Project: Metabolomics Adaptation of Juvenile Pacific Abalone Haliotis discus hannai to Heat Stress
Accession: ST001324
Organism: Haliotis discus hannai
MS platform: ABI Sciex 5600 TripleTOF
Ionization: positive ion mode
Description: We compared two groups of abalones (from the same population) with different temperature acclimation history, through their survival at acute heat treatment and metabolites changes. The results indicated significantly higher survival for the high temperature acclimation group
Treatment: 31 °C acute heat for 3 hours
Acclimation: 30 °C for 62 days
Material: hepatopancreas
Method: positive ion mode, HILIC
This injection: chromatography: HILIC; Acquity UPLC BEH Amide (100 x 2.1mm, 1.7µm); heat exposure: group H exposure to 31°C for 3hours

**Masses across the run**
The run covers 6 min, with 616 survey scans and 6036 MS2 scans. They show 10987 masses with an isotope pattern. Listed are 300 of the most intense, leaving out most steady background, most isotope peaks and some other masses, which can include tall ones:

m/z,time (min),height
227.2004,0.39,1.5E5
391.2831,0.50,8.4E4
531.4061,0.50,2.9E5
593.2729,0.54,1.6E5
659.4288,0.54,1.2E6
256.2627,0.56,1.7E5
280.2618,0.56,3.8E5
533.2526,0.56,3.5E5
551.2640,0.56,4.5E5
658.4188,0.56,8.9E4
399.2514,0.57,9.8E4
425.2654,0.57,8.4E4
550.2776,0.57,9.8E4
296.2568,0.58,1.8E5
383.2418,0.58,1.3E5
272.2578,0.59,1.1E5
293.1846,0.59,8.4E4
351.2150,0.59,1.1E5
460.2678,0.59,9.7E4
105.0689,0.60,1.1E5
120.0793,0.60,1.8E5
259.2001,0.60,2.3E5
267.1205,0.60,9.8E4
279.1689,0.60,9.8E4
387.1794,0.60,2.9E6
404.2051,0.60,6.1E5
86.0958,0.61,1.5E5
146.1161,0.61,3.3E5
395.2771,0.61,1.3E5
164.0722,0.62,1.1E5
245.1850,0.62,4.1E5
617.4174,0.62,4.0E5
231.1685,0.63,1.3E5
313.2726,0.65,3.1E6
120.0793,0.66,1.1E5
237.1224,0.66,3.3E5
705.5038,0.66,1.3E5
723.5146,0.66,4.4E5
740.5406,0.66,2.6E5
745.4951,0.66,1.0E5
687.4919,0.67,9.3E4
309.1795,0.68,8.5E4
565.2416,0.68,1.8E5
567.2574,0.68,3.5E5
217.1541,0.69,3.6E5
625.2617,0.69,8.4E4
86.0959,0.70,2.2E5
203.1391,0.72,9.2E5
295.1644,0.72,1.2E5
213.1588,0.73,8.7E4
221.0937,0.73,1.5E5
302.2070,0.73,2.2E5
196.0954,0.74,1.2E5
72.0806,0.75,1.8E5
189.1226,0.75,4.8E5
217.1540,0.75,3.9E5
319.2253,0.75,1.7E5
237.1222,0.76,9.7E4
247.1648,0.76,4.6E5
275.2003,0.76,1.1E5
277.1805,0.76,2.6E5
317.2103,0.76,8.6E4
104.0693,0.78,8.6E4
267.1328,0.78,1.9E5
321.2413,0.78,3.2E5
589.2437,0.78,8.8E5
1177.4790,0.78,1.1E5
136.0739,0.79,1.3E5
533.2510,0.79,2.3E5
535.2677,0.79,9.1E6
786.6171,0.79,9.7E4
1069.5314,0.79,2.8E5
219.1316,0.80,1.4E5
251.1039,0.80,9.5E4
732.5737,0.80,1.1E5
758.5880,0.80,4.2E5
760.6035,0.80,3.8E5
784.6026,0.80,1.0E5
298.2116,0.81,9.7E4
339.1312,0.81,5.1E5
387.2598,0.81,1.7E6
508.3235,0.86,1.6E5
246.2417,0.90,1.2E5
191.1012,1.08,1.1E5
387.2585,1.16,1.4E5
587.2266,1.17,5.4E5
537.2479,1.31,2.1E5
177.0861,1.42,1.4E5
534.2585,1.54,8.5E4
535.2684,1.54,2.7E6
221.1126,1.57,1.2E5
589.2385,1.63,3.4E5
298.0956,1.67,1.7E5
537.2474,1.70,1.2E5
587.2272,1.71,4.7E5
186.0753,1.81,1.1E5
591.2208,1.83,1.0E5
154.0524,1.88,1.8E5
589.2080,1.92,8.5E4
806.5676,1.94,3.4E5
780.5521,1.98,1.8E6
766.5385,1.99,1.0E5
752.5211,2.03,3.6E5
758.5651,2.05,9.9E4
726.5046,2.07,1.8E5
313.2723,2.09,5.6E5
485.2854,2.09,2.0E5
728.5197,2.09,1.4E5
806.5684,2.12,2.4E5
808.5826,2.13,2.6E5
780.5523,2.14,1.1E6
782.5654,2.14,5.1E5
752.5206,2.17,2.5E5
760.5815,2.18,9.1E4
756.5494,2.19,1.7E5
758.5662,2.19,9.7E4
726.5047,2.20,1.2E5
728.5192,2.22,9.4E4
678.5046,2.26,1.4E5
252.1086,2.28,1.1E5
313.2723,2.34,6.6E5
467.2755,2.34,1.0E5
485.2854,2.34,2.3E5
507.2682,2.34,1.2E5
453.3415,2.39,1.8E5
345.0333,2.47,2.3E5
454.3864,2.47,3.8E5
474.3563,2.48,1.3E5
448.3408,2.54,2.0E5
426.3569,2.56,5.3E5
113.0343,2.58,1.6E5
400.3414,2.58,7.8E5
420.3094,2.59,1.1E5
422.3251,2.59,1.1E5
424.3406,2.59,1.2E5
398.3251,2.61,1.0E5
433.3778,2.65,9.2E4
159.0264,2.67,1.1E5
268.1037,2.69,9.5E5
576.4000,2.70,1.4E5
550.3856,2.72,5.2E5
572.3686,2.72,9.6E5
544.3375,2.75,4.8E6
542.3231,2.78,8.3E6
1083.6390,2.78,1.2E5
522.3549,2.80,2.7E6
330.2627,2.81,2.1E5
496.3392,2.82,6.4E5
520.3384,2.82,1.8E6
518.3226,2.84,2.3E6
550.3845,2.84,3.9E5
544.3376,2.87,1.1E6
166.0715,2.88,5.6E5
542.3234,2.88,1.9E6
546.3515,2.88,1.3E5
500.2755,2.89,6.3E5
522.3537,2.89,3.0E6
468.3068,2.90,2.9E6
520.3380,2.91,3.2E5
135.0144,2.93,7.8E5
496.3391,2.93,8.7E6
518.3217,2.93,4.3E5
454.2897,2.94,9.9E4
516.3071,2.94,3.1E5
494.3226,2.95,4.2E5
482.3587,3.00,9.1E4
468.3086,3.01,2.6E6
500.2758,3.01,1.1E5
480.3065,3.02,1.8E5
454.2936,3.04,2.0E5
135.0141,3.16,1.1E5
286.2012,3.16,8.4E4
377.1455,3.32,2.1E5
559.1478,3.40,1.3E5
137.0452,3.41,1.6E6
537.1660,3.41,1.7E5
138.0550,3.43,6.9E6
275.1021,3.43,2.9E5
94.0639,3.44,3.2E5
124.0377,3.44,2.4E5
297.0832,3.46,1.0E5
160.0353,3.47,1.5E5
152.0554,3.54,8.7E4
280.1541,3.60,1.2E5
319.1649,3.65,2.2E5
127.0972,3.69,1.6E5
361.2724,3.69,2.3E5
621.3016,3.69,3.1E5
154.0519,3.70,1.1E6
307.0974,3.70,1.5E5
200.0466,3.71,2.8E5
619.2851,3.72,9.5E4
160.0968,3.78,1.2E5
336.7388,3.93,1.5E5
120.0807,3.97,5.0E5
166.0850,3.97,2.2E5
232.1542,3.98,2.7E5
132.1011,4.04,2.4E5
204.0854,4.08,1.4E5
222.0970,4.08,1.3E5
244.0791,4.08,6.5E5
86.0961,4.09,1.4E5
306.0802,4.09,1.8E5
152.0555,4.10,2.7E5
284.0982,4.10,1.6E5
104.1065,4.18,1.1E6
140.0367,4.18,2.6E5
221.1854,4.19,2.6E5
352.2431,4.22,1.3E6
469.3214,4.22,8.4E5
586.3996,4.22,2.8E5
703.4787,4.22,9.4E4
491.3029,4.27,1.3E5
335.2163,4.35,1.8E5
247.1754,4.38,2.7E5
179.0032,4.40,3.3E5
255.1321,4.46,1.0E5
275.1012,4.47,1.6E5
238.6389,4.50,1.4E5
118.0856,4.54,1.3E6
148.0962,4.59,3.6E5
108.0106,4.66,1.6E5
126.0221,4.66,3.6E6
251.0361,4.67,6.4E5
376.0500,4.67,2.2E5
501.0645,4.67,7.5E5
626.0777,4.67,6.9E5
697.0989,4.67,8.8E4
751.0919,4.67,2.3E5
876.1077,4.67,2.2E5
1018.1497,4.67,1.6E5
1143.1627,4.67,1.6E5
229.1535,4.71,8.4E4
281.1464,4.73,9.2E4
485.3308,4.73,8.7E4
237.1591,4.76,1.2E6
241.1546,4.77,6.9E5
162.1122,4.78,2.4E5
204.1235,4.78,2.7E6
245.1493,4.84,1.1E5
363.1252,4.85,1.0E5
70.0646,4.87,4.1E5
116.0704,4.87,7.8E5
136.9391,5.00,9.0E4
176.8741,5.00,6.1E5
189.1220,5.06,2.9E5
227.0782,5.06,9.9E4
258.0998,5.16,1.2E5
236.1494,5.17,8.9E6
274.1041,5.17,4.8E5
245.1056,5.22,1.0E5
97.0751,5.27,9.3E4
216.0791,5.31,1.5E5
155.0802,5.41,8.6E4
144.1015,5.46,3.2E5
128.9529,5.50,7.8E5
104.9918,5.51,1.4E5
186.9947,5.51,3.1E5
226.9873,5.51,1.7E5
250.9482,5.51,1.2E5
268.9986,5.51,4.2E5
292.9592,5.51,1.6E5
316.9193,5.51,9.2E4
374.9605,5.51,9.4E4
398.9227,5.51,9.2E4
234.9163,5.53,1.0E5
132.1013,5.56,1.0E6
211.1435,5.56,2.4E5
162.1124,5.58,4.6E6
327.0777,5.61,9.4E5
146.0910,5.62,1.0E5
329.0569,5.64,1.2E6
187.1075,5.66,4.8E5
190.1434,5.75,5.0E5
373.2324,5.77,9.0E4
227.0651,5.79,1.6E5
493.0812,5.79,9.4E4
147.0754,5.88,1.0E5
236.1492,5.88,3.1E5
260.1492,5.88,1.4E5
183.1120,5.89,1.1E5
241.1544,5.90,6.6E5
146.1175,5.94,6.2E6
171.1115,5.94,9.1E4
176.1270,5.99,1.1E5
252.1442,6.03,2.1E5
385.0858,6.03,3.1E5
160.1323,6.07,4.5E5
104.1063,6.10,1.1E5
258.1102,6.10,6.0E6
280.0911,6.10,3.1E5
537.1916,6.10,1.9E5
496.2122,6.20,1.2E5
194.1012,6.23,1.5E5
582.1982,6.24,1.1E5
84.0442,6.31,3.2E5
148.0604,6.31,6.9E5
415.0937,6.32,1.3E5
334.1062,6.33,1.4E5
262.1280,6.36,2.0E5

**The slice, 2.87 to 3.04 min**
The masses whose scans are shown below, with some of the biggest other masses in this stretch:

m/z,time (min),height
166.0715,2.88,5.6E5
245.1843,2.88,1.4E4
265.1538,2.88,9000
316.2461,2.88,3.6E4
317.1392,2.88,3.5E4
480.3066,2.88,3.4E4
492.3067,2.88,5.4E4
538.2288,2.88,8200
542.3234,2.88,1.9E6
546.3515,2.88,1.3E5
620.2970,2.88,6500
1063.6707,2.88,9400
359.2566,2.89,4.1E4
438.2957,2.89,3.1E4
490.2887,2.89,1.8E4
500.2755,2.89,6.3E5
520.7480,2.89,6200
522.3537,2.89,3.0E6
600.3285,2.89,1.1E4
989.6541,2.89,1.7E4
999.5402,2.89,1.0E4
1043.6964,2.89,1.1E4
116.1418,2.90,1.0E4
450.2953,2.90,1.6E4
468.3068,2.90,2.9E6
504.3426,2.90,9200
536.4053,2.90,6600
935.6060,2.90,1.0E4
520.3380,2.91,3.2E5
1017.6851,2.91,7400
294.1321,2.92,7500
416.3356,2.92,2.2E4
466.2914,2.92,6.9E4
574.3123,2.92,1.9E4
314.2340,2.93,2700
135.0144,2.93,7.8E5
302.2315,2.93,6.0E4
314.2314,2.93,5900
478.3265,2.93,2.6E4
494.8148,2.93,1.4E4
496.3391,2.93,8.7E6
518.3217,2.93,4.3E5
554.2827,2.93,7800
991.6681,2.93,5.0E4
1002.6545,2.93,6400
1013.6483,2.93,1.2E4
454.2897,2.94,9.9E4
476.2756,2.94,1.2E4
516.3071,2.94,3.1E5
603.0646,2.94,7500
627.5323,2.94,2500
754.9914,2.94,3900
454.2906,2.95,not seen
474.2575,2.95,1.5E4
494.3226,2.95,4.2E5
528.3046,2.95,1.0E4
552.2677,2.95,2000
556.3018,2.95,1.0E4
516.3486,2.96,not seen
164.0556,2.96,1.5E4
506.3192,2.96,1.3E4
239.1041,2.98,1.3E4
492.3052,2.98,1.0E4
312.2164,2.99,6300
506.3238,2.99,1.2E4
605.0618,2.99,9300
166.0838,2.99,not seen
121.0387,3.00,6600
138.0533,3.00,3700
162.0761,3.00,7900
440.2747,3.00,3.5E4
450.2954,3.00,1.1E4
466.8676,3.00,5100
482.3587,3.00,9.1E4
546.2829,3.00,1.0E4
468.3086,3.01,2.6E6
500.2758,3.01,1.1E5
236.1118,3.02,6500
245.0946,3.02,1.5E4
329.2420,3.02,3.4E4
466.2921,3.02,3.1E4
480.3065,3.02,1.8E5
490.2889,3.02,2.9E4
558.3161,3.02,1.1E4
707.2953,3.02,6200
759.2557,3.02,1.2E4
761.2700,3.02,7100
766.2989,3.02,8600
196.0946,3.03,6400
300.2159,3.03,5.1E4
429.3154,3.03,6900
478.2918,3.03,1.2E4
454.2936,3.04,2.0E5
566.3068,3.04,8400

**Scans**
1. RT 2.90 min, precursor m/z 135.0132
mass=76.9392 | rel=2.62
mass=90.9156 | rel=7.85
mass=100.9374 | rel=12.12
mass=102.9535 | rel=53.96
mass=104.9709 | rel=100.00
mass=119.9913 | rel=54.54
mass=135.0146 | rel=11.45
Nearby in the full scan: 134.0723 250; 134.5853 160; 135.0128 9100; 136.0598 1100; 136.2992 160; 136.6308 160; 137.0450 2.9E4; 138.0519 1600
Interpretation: Likely inorganic or metal-containing ion.

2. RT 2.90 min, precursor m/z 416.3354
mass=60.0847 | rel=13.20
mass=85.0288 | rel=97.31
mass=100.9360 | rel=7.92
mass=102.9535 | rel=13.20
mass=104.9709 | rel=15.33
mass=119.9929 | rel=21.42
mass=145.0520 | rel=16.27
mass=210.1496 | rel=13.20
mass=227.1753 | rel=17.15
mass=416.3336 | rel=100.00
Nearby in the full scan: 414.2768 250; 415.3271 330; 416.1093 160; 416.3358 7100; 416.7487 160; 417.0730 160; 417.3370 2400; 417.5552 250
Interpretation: Tentative formulas, best first: C23H46NO5+ 0.50. If C23H46NO5+: peaks explained: 210.1496 C12H20NO2+, 145.0520 C6H9O4+, 119.9929 C2H2NO5+, 85.0288 C4H5O2+. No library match.

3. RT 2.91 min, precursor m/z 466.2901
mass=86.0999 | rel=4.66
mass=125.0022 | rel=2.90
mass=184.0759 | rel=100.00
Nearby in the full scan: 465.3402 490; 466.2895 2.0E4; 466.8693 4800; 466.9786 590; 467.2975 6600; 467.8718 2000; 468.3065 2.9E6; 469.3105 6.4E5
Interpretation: Probably LPC 14:1, C22H44NO7P, as [M+H]+.

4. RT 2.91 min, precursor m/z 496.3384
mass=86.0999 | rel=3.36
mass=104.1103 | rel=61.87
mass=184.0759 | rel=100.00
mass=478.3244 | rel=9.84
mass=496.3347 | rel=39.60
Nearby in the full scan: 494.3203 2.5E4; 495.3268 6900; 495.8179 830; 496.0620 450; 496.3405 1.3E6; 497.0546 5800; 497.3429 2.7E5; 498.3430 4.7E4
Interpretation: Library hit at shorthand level: LPC 16:0 | C24H51NO7P | [M]+. (lysophosphatidylcholine)

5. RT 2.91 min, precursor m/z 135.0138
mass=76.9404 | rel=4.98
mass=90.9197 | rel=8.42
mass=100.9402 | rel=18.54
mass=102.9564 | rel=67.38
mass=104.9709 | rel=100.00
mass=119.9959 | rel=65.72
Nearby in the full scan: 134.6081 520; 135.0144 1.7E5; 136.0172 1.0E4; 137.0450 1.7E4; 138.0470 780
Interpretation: Likely inorganic or metal-containing ion. A better scan would help confirm this.

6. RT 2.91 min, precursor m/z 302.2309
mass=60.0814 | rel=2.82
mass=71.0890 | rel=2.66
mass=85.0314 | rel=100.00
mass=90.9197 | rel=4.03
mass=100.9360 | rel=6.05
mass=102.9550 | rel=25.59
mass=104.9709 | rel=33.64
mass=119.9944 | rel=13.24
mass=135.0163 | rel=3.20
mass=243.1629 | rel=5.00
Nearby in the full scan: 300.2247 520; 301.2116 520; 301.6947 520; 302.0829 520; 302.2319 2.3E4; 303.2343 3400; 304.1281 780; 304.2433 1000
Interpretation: Ion formula probably C16H32NO4+. Much of the strong signal is not assigned to this ion.

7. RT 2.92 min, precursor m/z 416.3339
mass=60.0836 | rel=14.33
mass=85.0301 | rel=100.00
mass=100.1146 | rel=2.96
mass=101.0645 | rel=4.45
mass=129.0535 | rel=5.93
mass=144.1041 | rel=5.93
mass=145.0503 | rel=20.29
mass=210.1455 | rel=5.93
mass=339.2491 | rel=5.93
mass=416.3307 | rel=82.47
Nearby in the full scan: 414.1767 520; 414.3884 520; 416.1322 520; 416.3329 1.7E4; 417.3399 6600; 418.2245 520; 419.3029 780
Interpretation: acylcarnitine; CAR 16:0;O; C23H45NO5; [M+H]+.
Assigned peaks:
  85.0301 C4H5O2+
  144.1041 C7H14NO2+
  145.0503 C6H9O4+

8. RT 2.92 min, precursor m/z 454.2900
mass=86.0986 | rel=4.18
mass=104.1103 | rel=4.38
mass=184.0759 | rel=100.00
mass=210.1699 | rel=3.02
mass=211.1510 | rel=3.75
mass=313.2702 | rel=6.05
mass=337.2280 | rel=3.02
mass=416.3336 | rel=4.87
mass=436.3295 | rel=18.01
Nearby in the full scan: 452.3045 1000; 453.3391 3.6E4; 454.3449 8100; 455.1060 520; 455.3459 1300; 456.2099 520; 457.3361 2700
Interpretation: The ion is C21H45NO7P+. Likely class: Glycerophospholipids.
Assigned peaks:
  86.0986 C5H12N+

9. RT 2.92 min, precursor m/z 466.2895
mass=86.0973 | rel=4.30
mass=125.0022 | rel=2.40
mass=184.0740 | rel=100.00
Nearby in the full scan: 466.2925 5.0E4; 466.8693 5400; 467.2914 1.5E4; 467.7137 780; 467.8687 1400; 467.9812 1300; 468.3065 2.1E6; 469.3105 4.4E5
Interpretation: Probably LPC 14:1, C22H44NO7P, as [M+H]+.
Assigned peaks:
  86.0973 C5H12N+
  184.0740 C5H15NO4P+

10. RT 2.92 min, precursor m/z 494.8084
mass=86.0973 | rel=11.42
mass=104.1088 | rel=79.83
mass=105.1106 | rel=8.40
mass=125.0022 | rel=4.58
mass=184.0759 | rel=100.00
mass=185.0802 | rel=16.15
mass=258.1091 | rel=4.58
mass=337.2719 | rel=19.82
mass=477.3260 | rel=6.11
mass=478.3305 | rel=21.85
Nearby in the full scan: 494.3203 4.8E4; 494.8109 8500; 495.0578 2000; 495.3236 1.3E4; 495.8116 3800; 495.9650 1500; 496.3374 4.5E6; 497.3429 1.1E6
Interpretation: Low-mass fragments fit 104.1088 C5H14NO+, 86.0973 C5H12N+. No confident formula. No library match. The spectrum may be mixed.

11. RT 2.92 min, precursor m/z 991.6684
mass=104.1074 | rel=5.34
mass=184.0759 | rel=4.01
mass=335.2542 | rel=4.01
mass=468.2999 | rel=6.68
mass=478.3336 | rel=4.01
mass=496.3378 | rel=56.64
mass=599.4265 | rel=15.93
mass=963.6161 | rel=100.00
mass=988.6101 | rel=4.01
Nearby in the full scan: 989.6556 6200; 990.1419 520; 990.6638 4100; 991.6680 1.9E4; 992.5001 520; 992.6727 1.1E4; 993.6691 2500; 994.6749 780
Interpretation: The ion is C48H101N2O14P2+. Another ion of the same compound would help confirm this.

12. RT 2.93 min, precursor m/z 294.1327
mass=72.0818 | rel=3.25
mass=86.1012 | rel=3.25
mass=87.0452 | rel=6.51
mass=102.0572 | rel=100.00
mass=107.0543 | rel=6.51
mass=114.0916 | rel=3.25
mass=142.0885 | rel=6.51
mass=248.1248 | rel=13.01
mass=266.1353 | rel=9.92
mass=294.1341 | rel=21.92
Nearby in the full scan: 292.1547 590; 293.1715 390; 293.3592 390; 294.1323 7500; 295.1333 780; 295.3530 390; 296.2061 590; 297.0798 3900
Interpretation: The ion is C15H20NO5+.
Assigned peaks:
  87.0452 C4H7O2+
  102.0572 C4H8NO2+ (C11H12O3 lost)
  142.0885 C7H12NO2+ (C8H8O3 lost)
  294.1341 C15H20NO5+ (precursor)

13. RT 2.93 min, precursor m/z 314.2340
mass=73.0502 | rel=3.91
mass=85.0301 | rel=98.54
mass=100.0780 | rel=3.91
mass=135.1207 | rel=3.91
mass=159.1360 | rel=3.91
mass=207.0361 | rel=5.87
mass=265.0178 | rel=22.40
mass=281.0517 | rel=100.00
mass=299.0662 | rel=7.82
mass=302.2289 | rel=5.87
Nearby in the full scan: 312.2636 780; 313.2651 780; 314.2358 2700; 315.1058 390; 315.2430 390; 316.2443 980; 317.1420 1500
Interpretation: The ion is C17H32NO4+. Much of the strong signal is not assigned to this ion.

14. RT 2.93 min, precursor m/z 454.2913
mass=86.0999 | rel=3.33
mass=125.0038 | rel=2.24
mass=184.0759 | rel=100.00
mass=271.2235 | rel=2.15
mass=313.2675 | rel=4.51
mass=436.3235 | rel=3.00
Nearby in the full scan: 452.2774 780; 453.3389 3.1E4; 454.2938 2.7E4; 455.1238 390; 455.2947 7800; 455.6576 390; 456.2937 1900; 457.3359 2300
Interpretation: Appears at about the same time as scan 7, and the two masses fit one molecule, C23H45NO5, as [M+H]+ there and [M+K]+ here. From this scan alone: A weak lead: LPC 13:0 or its isomer PC O-13:0, C21H44NO7P, [M+H]+.

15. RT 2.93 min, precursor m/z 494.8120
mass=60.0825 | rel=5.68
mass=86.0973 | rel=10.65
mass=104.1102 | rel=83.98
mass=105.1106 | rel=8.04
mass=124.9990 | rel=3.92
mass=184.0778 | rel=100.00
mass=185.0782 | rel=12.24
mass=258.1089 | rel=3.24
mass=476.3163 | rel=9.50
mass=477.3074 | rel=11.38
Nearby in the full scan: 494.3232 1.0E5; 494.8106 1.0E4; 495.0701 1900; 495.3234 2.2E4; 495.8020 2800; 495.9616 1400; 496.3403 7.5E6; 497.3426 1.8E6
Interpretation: Low-mass fragments fit 86.0973 C5H12N+, 60.0825 C3H10N+. No confident formula. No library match. The spectrum may be mixed.

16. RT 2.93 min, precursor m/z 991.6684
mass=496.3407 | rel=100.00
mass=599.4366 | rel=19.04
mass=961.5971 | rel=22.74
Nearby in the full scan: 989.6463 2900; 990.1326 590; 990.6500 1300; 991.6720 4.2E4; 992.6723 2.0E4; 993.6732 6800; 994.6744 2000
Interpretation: Probably LPC 16:0, C24H50NO7P, as [2M+H]+. Another ion of the same compound would help confirm this.

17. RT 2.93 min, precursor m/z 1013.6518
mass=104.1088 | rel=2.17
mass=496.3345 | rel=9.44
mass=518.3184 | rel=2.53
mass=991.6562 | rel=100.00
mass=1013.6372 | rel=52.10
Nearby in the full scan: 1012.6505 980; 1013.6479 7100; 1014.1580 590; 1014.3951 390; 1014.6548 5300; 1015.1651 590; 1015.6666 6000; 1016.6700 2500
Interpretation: Elutes with scan 16, and the two masses fit one molecule, C24H50NO7P, as [2M+H]+ there and [2M+Na]+ here. The ion is then C48H100N2NaO14P2+.

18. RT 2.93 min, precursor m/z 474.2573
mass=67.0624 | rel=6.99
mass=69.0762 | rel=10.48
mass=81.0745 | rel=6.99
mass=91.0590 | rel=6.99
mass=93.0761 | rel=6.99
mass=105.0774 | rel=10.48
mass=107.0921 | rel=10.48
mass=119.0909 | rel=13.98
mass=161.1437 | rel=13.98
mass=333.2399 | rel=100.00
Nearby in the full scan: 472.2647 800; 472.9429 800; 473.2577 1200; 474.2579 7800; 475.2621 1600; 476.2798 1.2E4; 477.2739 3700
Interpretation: Probably LPE 18:4, C23H40NO7P, as [M+H]+.

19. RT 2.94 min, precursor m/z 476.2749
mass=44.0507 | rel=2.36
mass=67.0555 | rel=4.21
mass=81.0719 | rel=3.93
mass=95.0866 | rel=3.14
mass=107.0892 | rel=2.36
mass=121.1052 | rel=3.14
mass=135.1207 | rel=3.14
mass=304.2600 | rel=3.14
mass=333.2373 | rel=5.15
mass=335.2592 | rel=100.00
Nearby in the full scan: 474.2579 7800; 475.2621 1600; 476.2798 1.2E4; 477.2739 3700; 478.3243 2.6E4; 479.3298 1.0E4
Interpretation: Lipid: LPE 18:3 (C23H42NO7P, [M+H]+). The chain is known only by its carbons and double bonds.
Assigned peaks:
  67.0555 C5H7+
  335.2592 C21H35O3+ (C2H8NO4P lost)

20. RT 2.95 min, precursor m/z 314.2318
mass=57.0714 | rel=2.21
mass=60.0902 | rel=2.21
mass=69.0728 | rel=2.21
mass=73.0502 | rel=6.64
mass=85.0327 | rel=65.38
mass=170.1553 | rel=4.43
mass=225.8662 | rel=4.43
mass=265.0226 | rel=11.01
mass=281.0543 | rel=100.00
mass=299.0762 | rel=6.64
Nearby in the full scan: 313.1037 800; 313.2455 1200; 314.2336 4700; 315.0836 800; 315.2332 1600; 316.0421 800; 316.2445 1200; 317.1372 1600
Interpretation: The ion is C17H32NO4+. A better scan would help confirm this. Much of the strong signal is not assigned to this ion.

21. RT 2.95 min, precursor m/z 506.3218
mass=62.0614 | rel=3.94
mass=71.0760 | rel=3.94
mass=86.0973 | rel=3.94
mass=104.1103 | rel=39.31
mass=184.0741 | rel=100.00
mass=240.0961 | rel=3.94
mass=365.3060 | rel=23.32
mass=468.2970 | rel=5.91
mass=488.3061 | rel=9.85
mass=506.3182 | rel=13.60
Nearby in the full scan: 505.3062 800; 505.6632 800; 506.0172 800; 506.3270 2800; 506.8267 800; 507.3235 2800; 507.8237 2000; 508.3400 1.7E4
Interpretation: The ion is C25H49NO7P+. Likely class: Glycerophospholipids.
Assigned peaks:
  184.0741 C5H15NO4P+
  365.3060 C23H41O3+ (C2H8NO4P lost)

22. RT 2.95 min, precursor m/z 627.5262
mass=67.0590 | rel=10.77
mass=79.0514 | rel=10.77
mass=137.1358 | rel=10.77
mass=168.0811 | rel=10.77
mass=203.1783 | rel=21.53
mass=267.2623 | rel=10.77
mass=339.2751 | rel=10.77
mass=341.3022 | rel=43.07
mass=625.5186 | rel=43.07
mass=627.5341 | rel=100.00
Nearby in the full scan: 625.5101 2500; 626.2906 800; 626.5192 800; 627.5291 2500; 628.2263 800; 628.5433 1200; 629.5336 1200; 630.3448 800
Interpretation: No confident formula. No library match.

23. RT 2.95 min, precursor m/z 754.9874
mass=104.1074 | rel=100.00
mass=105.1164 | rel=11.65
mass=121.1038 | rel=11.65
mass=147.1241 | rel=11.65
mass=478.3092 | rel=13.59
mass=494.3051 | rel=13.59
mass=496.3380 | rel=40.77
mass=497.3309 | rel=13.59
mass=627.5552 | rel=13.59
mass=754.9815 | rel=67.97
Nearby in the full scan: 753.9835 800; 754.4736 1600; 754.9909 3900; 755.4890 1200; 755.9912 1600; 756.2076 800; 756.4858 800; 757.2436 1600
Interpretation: Low-mass fragments fit 147.1241 C5H15N4O+, 104.1074 C5H14NO+. No confident formula. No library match.

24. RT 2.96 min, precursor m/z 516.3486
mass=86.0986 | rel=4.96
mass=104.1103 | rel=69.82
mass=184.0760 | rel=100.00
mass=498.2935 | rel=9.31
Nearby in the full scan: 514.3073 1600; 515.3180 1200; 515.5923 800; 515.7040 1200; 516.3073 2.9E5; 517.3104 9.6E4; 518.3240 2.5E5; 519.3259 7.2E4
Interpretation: Ion formula probably C27H51NO6P+.
Assigned peaks:
  86.0986 C5H12N+
Chance of each structure for C27H51NO6P [M]+:
  0.18 CIML B, CC1CCCCCCCCCCCCCC=CC(OP(=O)(O)OCC[N+](C)(C)C)C=CC=C(O)O1
  0.82 none of these

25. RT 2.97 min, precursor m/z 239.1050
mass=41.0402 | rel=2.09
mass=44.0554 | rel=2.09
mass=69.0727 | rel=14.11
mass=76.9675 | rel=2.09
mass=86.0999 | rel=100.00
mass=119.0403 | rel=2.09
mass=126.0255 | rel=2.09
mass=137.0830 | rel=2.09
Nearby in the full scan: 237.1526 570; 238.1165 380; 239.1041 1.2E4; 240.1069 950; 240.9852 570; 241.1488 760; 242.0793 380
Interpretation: Ion formula probably C8H19N2O4S+. A better scan would help confirm this. Much of the strong signal is not assigned to this ion.

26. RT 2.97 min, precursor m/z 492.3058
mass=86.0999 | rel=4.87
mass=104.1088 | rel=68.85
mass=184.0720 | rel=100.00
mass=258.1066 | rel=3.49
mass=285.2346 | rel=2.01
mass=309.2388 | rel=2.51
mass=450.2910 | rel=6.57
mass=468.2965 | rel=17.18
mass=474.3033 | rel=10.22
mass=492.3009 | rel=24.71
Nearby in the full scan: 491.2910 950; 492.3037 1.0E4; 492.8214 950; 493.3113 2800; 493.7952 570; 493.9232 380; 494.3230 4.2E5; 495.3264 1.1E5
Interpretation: Ion formula probably C24H47NO7P+. The call may need more than this one scan.

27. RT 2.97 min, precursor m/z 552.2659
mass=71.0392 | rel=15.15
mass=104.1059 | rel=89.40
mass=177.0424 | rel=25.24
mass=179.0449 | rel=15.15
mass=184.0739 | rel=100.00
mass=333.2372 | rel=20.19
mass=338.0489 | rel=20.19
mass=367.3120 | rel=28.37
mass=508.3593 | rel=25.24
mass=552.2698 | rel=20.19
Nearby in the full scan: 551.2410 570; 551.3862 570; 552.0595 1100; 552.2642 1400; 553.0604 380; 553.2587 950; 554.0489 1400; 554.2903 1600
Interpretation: No confident formula. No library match.

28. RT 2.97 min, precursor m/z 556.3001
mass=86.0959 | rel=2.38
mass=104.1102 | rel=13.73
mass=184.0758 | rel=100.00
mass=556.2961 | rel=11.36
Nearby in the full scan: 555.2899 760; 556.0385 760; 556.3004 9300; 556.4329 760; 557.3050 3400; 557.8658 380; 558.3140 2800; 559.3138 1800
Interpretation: The ion is C28H47NO8P+.

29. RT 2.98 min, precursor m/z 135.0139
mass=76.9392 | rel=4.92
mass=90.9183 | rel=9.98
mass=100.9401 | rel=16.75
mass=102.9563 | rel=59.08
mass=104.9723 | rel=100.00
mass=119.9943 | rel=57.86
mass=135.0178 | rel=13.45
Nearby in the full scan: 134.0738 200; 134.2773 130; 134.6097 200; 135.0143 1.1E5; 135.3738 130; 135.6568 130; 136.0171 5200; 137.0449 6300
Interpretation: Likely inorganic or metal-containing ion.

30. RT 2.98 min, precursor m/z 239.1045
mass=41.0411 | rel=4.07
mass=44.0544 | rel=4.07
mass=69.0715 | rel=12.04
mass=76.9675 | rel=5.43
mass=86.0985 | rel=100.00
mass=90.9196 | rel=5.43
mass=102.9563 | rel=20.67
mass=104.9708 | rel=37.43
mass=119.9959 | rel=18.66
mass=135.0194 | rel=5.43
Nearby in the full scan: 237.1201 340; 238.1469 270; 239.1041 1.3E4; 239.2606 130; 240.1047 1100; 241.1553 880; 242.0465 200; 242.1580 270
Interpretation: Likely formula C8H18N2O4S ([M+H]+, ion C8H19N2O4S+). Likely class: Carboxylic acids and derivatives.
Assigned peaks:
  69.0715 C5H9+ (C3H10N2O4S lost)
  86.0985 C5H12N+ (C3H7NO4S lost)

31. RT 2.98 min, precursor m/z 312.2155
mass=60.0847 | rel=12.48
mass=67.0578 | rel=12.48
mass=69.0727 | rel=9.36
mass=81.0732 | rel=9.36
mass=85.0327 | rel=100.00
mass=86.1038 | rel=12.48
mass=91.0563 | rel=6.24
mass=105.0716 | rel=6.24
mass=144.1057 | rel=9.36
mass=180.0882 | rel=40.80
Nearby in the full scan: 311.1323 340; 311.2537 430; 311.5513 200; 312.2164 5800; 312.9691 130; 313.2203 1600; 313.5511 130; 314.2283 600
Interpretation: Ion formula probably C17H30NO4+. Much of the strong signal is not assigned to this ion.

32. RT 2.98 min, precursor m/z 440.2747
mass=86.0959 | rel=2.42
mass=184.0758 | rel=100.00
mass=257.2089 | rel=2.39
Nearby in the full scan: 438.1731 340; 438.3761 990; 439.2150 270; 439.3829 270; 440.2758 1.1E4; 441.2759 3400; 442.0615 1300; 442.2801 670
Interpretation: The ion is C20H43NO7P+. Likely class: Glycerophospholipids. May be an in-source fragment.

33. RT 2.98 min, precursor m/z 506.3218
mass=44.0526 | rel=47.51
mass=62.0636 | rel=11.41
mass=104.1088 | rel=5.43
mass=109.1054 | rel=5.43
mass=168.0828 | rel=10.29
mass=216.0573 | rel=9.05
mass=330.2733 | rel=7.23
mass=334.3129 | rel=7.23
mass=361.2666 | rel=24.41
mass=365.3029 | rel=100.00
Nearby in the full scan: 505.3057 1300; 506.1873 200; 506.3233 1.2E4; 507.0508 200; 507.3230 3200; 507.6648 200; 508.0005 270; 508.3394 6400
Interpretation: Probably LPE 20:2, C25H48NO7P, as [M+H]+.
Assigned peaks:
  104.1088 C5H14NO+
  168.0828 C12H10N+
  334.3129 C22H40NO+ (C3H9O6P lost)

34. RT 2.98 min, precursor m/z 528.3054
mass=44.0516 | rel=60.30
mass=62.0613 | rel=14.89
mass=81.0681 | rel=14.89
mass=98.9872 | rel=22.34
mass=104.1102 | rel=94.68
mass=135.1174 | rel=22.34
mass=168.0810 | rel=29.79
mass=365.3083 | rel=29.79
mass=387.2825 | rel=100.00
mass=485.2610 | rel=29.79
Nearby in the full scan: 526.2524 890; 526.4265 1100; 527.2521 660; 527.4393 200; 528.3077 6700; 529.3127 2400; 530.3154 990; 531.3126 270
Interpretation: Appears at about the same time as scan 33, and together they fit one molecule, C25H48NO7P, as [M+H]+ there and [M+Na]+ here. The ion is then C25H48NNaO7P+.
Assigned peaks:
  62.0613 C2H8NO+
  135.1174 C10H15+

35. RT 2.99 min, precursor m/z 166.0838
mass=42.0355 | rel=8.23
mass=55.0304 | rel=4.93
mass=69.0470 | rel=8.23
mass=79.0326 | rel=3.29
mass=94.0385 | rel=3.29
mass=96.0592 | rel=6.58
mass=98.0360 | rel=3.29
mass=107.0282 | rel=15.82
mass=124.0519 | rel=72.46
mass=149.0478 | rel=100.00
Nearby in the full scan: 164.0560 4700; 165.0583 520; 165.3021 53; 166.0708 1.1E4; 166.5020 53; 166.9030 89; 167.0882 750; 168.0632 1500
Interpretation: Likely siloxane background ion.

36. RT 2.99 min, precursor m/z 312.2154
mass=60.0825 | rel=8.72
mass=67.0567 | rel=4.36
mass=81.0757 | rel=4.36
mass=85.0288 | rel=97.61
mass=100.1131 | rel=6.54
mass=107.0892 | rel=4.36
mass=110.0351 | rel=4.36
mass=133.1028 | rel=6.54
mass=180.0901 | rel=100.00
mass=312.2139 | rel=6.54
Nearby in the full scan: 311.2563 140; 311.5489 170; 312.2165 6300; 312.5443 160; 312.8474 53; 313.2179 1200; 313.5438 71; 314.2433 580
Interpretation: Ion formula probably C17H30NO4+. The call may need more than this one scan. Much of the strong signal is not assigned to this ion.

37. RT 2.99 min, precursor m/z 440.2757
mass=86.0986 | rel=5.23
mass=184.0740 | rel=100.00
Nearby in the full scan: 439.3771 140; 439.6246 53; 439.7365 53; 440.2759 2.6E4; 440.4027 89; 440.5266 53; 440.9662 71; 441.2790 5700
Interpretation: The ion is C20H43NO7P+. Likely class: Glycerophospholipids. May be an in-source fragment.
Assigned peaks:
  86.0986 C5H12N+
  184.0740 C5H15NO4P+

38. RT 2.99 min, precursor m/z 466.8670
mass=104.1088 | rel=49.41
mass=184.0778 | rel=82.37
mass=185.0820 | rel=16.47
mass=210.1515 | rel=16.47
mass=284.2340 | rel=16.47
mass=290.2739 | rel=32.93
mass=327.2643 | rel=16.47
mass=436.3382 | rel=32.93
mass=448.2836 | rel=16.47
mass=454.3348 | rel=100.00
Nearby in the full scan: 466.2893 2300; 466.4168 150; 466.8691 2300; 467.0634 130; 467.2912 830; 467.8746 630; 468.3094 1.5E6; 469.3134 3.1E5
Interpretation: Low-mass fragments fit 104.1088 C5H14NO+. No confident formula. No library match.

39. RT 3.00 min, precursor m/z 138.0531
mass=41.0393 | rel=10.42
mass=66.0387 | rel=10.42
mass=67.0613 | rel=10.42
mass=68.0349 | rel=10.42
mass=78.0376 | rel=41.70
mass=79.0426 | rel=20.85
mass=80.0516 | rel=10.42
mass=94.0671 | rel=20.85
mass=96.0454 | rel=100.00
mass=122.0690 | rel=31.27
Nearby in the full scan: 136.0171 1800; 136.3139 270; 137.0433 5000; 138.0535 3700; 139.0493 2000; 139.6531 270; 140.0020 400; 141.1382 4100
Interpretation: Ion formula probably C7H8NO2+. The call may need more than this one scan.

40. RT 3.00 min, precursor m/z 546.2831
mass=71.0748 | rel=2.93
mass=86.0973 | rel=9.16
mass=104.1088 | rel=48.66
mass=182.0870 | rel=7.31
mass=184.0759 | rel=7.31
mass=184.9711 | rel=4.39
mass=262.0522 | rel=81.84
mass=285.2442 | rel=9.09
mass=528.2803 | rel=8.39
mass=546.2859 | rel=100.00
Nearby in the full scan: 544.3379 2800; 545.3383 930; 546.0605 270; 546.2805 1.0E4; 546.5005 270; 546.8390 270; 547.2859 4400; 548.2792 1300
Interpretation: Mass differences fit H2O to 528.2803. Low-mass fragments fit 104.1088 C5H14NO+, 86.0973 C5H12N+. No confident formula. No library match.

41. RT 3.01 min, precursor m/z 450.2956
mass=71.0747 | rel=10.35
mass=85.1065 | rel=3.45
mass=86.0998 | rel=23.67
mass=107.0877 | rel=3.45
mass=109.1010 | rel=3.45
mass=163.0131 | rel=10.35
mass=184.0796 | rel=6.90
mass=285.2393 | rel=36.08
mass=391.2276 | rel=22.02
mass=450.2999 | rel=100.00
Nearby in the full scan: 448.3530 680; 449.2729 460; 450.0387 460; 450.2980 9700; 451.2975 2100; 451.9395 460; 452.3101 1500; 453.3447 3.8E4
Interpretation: The ion is C22H45NO6P+. Another ion of the same compound would help confirm this.

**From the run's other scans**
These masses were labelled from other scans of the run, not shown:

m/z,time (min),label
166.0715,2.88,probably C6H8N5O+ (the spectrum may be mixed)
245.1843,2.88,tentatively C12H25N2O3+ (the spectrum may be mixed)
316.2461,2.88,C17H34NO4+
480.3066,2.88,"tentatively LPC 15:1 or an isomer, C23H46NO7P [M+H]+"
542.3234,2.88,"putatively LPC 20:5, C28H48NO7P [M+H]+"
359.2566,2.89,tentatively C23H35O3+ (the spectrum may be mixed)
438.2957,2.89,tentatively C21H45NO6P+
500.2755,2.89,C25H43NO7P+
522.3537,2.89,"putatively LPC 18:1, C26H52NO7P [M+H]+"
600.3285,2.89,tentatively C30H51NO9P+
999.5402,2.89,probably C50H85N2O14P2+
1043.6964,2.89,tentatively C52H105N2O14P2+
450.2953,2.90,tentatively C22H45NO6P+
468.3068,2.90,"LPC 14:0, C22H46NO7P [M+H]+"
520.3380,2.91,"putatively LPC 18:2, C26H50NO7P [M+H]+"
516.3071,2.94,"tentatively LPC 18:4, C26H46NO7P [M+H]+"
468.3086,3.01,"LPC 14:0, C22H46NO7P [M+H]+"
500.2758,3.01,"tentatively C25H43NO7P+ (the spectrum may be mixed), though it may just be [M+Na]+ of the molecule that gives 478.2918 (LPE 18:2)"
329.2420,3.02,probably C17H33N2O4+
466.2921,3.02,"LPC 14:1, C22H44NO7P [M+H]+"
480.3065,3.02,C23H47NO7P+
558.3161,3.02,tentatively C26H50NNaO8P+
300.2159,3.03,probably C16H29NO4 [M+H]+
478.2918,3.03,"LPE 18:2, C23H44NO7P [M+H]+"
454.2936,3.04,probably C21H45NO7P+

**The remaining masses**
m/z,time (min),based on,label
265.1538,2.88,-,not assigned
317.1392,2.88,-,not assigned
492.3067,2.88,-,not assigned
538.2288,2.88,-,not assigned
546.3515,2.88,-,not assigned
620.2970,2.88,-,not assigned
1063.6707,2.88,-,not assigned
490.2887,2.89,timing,probably [M+Na]+ of the molecule that gives 468.3068 (LPC 14:0)
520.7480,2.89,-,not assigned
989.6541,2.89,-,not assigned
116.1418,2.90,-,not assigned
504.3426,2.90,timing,probably [M+H-H2O]+ of the molecule that gives 522.3537 (putatively LPC 18:1)
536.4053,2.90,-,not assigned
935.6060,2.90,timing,probably [2M+H]+ of the molecule that gives 468.3068 (LPC 14:0)
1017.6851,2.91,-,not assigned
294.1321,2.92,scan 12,C15H20NO5+
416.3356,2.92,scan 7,"CAR 16:0;O, C23H45NO5 [M+H]+"
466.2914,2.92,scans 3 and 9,"likely LPC 14:1, C22H44NO7P [M+H]+"
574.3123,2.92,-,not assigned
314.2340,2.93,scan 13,probably C17H32NO4+ (the spectrum may be mixed)
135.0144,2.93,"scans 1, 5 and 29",probably an inorganic or metal-containing ion
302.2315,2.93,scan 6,tentatively C16H32NO4+ (the spectrum may be mixed)
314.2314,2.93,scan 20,probably C17H32NO4+ (the spectrum may be mixed)
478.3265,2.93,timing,probably [M+H-H2O]+ of the molecule that gives 991.6681 (likely LPC 16:0)
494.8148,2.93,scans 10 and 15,not assigned
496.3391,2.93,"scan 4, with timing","putatively LPC 16:0, C24H51NO7P [M]+, though it may just be [M+H]+ of the molecule that gives 991.6681 (likely LPC 16:0)"
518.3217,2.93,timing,probably [M+Na]+ of the molecule that gives 991.6681 (likely LPC 16:0)
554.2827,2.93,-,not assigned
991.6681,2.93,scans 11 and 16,"likely LPC 16:0, C24H50NO7P [2M+H]+"
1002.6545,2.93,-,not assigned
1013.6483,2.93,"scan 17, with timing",probably [2M+Na]+ of the molecule that gives 991.6681 (likely LPC 16:0)
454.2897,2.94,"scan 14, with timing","tentatively LPC 13:0 or its isomer PC O-13:0, C21H44NO7P [M+H]+, though it may just be [M+K]+ of the molecule that gives 416.3356 (CAR 16:0;O)"
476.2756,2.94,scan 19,"LPE 18:3, C23H42NO7P [M+H]+"
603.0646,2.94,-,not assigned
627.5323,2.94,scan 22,not assigned
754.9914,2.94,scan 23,not assigned
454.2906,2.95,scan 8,"C21H45NO7P+ (not in the survey scan, so doubtful)"
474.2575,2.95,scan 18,"likely LPE 18:4, C23H40NO7P [M+H]+"
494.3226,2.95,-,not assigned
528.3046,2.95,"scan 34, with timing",probably [M+Na]+ of the molecule that gives 506.3192 (likely LPE 20:2)
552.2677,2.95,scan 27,not assigned
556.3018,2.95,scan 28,C28H47NO8P+
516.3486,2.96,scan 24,"tentatively C27H51NO6P+ (not in the survey scan, so doubtful)"
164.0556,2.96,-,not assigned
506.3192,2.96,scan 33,"likely LPE 20:2, C25H48NO7P [M+H]+"
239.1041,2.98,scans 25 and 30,probably C8H18N2O4S [M+H]+
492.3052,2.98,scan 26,tentatively C24H47NO7P+
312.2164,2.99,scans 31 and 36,tentatively C17H30NO4+ (the spectrum may be mixed)
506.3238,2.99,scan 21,C25H49NO7P+
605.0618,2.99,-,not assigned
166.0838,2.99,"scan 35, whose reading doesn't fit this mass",not assigned
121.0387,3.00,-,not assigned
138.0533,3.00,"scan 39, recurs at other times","tentatively C7H8NO2+ (perhaps background, or a peak's tail)"
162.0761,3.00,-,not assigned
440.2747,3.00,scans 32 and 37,C20H43NO7P+
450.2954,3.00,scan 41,probably C22H45NO6P+
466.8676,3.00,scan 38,not assigned
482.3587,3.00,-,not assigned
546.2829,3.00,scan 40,not assigned
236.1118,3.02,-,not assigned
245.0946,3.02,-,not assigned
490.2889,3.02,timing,probably [M+Na]+ of the molecule that gives 468.3086 (LPC 14:0)
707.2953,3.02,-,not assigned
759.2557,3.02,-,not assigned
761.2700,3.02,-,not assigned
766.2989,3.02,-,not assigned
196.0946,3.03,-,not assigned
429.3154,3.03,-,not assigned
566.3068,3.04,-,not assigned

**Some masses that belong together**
- At 2.89 min, 2 masses probably come from one molecule, putatively LPC 18:1 (C26H52NO7P): 522.3537 [M+H]+ and 504.3426 [M+H-H2O]+.
- At 2.90 min, 3 masses probably come from one molecule, LPC 14:0 (C22H46NO7P): 468.3068 [M+H]+, 490.2887 [M+Na]+ and 935.6060 [2M+H]+.
- At 2.93 min, 4 masses probably come from one molecule, likely LPC 16:0 (C24H50NO7P): 991.6681 [2M+H]+, 518.3217 [M+Na]+, 478.3265 [M+H-H2O]+ and 1013.6483 [2M+Na]+.
- At 2.96 min, 2 masses probably come from one molecule, likely LPE 20:2 (C25H48NO7P): 506.3192 [M+H]+ and 528.3046 [M+Na]+.
- At 3.01 min, 2 masses probably come from one molecule, LPC 14:0 (C22H46NO7P): 468.3086 [M+H]+ and 490.2889 [M+Na]+.